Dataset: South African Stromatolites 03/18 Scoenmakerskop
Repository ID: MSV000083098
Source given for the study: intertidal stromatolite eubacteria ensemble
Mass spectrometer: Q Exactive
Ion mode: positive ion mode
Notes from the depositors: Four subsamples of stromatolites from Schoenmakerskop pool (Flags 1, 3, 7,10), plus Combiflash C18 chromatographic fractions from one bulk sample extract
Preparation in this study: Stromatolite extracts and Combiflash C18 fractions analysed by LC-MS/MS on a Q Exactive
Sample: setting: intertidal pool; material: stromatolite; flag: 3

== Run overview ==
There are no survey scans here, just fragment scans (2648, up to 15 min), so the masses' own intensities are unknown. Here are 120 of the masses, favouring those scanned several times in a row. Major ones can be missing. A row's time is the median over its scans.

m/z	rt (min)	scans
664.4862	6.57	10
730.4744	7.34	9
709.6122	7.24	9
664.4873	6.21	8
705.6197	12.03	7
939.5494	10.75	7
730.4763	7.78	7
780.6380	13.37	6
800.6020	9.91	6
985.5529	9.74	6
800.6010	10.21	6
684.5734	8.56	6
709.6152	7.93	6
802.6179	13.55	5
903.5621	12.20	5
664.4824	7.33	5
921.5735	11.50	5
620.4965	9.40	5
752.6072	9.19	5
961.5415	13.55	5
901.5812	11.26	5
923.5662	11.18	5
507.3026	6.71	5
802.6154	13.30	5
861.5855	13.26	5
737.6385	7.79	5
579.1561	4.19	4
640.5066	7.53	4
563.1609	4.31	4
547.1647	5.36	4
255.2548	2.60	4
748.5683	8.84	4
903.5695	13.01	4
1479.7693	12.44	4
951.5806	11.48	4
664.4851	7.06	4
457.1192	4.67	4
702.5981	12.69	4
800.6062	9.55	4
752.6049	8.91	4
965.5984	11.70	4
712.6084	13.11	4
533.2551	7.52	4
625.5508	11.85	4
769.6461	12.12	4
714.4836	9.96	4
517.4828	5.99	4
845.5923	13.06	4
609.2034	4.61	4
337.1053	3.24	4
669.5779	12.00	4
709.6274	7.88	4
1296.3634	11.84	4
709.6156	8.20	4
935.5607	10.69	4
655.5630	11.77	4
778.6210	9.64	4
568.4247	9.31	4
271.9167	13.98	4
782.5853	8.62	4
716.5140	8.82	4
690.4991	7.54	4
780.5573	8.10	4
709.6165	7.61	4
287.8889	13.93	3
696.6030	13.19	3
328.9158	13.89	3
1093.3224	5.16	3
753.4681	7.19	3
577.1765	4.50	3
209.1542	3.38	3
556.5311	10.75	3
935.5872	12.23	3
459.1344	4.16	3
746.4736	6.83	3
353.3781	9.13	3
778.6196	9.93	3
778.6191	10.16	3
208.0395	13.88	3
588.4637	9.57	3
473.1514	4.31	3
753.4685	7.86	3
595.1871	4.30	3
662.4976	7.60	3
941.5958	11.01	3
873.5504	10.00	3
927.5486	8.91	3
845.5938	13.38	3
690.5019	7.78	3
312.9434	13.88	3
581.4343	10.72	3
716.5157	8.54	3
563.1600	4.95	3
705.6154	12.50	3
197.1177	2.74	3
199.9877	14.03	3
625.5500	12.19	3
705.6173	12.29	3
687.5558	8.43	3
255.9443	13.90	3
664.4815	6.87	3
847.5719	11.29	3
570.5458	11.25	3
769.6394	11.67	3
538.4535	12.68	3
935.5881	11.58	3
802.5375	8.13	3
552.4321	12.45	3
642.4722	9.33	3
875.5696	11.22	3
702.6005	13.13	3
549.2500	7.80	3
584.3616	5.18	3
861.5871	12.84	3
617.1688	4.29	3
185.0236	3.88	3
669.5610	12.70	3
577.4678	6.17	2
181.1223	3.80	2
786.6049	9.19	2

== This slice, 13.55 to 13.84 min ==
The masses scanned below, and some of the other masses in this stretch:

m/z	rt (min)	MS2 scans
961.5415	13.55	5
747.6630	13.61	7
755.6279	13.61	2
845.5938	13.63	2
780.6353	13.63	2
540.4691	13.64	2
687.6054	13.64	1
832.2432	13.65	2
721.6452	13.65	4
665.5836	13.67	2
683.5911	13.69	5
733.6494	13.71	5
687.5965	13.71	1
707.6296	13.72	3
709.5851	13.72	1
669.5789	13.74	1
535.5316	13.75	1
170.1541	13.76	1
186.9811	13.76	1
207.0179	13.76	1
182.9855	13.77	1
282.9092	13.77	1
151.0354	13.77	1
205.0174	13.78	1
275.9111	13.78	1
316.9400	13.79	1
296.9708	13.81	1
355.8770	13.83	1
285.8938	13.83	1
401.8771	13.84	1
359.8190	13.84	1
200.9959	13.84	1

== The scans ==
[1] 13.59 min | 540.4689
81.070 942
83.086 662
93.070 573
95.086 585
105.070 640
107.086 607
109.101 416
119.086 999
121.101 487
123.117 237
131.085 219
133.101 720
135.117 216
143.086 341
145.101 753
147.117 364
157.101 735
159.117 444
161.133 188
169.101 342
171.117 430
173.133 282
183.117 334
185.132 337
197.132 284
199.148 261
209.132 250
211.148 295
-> By mass alone: 173.133 C13H17+, 171.117 C13H15+, 169.101 C13H13+, 161.133 C12H17+, 159.117 C12H15+, 157.101 C12H13+, 147.117 C11H15+, 145.101 C11H13+, 143.086 C11H11+, 135.117 C10H15+, 133.101 C10H13+, 131.085 C10H11+, 123.117 C9H15+, 121.101 C9H13+, 119.086 C9H11+, 109.101 C8H13+, 107.086 C8H11+, 105.070 C8H9+, 95.086 C7H11+, 93.070 C7H9+, 83.086 C6H11+, 81.070 C6H9+.

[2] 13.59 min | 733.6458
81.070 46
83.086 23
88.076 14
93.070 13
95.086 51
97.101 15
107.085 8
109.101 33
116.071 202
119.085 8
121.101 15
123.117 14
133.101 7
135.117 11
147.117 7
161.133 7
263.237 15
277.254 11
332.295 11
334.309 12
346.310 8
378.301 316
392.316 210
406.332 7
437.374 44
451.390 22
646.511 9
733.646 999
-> By mass alone: 116.071 C5H10NO2+, 109.101 C8H13+, 95.086 C7H11+, 83.086 C6H11+, 81.070 C6H9+. Formula candidates: C45H85N2O5+, score 0.13.

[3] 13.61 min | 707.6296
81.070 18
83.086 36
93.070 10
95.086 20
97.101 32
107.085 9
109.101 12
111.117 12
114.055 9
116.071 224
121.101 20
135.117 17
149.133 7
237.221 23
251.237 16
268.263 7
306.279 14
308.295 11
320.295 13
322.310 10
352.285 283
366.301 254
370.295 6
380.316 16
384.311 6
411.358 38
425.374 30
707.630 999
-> By mass alone: 135.117 C10H15+, 121.101 C9H13+, 116.071 C5H10NO2+, 97.101 C7H13+, 95.086 C7H11+, 83.086 C6H11+, 81.070 C6H9+. Formula candidates: C43H83N2O5+, score 0.21.

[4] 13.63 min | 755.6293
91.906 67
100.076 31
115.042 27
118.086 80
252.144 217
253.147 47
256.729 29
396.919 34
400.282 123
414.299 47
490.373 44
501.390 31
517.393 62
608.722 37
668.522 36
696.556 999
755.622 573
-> Neutral losses: C3H9N to 696.556. By mass alone: 118.086 C5H12NO2+.

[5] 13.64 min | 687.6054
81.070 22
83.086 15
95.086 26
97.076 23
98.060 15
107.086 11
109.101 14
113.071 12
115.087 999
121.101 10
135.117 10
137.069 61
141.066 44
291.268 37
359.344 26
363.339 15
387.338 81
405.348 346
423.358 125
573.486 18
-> Tentative composition C43H79N2O4+.
Peaks: 423.358 C25H47N2O3+; 405.348 C25H45N2O2+; 387.338 C25H43N2O+; 141.066 C6H9N2O2+; 115.087 C5H11N2O+

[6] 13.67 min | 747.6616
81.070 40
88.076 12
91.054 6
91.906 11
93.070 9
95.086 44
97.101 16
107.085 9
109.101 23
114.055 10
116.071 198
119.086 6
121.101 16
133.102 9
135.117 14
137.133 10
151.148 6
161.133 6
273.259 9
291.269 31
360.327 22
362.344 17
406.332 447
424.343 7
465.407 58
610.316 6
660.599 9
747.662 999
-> By mass alone: 116.071 C5H10NO2+, 109.101 C8H13+, 95.086 C7H11+, 81.070 C6H9+. Formula candidates: C46H87N2O5+, score 0.11.

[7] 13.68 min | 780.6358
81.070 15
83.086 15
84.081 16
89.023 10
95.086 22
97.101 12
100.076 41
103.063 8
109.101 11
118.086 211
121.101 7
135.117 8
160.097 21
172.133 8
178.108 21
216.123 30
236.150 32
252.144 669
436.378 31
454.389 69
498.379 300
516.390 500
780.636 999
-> Tentative composition C46H86NO8+.
Peaks: 780.636 C46H86NO8+ (precursor); 516.390 C28H54NO7+; 498.379 C28H52NO6+; 454.389 C27H52NO4+; 436.378 C27H50NO3+; 252.144 C10H22NO6+; 236.150 C10H22NO5+; 216.123 C10H18NO4+; 118.086 C5H12NO2+; 100.076 C5H10NO+

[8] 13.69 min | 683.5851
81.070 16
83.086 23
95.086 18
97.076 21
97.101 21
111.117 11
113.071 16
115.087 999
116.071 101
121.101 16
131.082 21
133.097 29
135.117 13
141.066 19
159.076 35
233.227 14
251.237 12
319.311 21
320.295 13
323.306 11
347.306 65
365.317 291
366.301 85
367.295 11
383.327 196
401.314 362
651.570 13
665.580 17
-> By mass alone: 116.071 C5H10NO2+, 115.087 C5H11N2O+.

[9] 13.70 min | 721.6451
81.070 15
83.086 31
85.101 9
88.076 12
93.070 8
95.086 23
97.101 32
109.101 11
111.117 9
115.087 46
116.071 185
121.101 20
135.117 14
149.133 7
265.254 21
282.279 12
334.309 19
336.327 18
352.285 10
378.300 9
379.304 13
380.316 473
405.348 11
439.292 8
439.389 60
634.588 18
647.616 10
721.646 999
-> By mass alone: 116.071 C5H10NO2+, 115.087 C5H11N2O+, 97.101 C7H13+, 83.086 C6H11+. Formula candidates: C44H85N2O5+, score 0.15.

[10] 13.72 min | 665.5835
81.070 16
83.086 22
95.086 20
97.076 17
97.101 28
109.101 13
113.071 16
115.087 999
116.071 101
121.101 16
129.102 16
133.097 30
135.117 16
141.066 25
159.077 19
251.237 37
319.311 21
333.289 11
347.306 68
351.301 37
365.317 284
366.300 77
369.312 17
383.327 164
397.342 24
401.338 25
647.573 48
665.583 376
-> C40H77N2O5+; most likely C40H76N2O5 as [M+H]+. No structure assigned. Likely class: Carboxylic acids and derivatives.
Peaks: 665.583 C40H77N2O5+ (precursor); 647.573 C40H75N2O4+ (loss of H2O); 383.327 C22H43N2O3+; 366.300 C22H40NO3+; 365.317 C22H41N2O2+; 347.306 C22H39N2O+; 116.071 C5H10NO2+; 115.087 C5H11N2O+
Chance of each structure for C40H76N2O5 [M+H]+: CCCCCCCCC=CCCCCCCCC(=O)OC(CCCCCCCCCCCCCC)CC(=O)NC(CCCN)C(=O)O (in silico): 18%; CCCCCCCCC=CCCCCCCCC(=O)OC(CCCCCCCC)CCCCCCCC(=O)NC(CCCN)C(=O)O: 9%; none of these: 73%

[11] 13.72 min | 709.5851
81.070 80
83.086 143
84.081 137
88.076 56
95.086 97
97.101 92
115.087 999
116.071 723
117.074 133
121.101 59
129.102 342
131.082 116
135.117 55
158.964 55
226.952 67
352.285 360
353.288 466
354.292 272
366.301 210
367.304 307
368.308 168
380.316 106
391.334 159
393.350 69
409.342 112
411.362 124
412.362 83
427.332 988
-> Tentative composition C40H77N4O6+.
Peaks: 393.350 C24H45N2O2+; 391.334 C24H43N2O2+; 380.316 C23H42NO3+; 368.308 C24H38N3+; 366.301 C22H40NO3+; 354.292 C23H36N3+; 352.285 C21H38NO3+; 135.117 C10H15+; 131.082 C5H11N2O2+; 129.102 C6H13N2O+; 121.101 C9H13+; 116.071 C5H10NO2+; 115.087 C5H11N2O+; 97.101 C7H13+; 95.086 C7H11+; 88.076 C4H10NO+; 84.081 C5H10N+; 83.086 C6H11+; 81.070 C6H9+

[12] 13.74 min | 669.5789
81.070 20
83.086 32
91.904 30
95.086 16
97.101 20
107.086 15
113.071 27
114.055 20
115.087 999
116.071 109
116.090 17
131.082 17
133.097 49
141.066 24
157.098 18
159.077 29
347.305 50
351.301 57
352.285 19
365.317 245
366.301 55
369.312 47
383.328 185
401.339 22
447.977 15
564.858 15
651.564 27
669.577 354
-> C39H77N2O6+; most likely C39H76N2O6 as [M+H]+. No structure assigned. Likely class: Carboxylic acids and derivatives.
Peaks: 669.577 C39H77N2O6+ (precursor); 383.328 C22H43N2O3+; 369.312 C21H41N2O3+; 366.301 C22H40NO3+; 365.317 C22H41N2O2+; 351.301 C21H39N2O2+; 347.305 C22H39N2O+; 133.097 C5H13N2O2+; 116.071 C5H10NO2+; 115.087 C5H11N2O+
Chance of each structure for C39H76N2O6 [M+H]+: CCCCCCCCCCCCCCCC(CC(=O)NC(CCCN)C(=O)O)OC(=O)CC(O)CCCCCCCCCCCCC (in silico): 6%; CC(C)CCCCCCCCCCCC(O)CC(=O)OC(CCCCCCCCCCCC(C)C)CC(=O)NC(CCCN)C(=O)O (in silico): 4%; none of these: 90%

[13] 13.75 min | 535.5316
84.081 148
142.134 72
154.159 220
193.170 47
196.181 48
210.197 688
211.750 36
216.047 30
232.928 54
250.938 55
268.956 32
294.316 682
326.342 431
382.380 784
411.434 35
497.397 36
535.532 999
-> By mass alone: 154.159 C10H20N+, 84.081 C5H10N+. Formula candidates: C33H67N4O+, score 0.13.

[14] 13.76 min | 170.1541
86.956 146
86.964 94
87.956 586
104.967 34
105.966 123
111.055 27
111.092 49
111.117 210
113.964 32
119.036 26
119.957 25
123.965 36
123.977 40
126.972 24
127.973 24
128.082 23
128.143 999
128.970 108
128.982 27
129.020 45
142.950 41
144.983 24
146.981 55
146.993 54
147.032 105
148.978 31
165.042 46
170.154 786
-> C10H20NO+; most likely C10H19NO as [M+H]+. No structure assigned. This scan alone may not settle the call.
Peaks: 170.154 C10H20NO+ (precursor); 128.143 C8H18N+ (loss of C2H2O); 111.117 C8H15+ (loss of C2H5NO)

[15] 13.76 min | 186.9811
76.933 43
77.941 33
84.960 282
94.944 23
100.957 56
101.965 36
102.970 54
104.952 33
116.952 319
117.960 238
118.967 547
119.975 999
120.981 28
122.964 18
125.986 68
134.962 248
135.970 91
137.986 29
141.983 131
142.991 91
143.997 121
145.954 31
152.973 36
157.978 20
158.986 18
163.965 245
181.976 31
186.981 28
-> Likely inorganic or metal-containing ion.

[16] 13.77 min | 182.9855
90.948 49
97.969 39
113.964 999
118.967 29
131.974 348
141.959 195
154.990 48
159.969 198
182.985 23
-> Likely inorganic or metal-containing ion.

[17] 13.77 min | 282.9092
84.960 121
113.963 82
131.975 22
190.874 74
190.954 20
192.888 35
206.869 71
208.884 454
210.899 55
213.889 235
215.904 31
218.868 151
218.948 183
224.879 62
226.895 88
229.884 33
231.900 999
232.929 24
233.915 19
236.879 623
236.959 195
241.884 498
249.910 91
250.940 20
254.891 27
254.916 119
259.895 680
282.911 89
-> Likely inorganic or metal-containing ion.

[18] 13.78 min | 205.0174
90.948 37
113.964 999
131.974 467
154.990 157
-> Likely inorganic or metal-containing ion.

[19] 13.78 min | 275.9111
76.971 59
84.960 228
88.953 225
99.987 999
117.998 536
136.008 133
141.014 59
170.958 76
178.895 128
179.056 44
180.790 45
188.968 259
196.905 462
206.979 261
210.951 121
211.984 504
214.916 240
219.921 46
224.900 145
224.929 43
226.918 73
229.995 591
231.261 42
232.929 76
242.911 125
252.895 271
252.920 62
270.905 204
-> Likely inorganic or metal-containing ion.

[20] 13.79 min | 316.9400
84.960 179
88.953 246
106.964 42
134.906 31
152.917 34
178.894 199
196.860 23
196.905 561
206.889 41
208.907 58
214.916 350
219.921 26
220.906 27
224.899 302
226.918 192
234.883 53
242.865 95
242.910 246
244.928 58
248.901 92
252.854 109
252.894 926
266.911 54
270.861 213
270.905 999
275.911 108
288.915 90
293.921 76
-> Likely inorganic or metal-containing ion.

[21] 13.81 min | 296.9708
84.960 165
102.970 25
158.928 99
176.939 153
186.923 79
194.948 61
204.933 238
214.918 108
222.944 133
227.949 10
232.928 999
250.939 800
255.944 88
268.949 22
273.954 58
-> Likely inorganic or metal-containing ion.

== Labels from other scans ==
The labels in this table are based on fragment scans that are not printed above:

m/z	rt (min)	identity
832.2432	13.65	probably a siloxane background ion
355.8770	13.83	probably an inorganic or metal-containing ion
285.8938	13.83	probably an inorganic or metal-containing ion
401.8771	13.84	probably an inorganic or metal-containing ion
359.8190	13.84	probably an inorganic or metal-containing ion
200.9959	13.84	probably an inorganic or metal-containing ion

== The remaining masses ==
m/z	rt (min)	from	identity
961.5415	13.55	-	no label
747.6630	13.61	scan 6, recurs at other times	no label (perhaps background, or a peak's tail)
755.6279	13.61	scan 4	no label
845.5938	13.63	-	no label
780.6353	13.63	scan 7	tentatively C46H86NO8+
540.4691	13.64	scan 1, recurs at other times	no label (perhaps background, or a peak's tail)
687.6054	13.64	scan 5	tentatively C43H79N2O4+
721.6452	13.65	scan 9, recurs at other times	no label (perhaps background, or a peak's tail)
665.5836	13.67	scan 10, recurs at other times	probably C40H76N2O5 [M+H]+ (perhaps background, or a peak's tail)
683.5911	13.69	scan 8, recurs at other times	no label (perhaps background, or a peak's tail)
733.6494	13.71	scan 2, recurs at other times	no label (perhaps background, or a peak's tail)
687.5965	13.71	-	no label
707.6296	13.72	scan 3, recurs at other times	no label (perhaps background, or a peak's tail)
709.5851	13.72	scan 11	tentatively C40H77N4O6+
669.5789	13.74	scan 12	probably C39H76N2O6 [M+H]+
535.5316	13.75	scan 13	no label
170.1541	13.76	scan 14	probably C10H19NO [M+H]+
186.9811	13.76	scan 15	probably an inorganic or metal-containing ion
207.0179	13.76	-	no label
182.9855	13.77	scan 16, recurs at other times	probably an inorganic or metal-containing ion (perhaps background, or a peak's tail)
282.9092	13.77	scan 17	probably an inorganic or metal-containing ion
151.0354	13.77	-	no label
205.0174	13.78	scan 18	probably an inorganic or metal-containing ion
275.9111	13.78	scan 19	probably an inorganic or metal-containing ion
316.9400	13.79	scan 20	probably an inorganic or metal-containing ion
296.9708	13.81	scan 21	probably an inorganic or metal-containing ion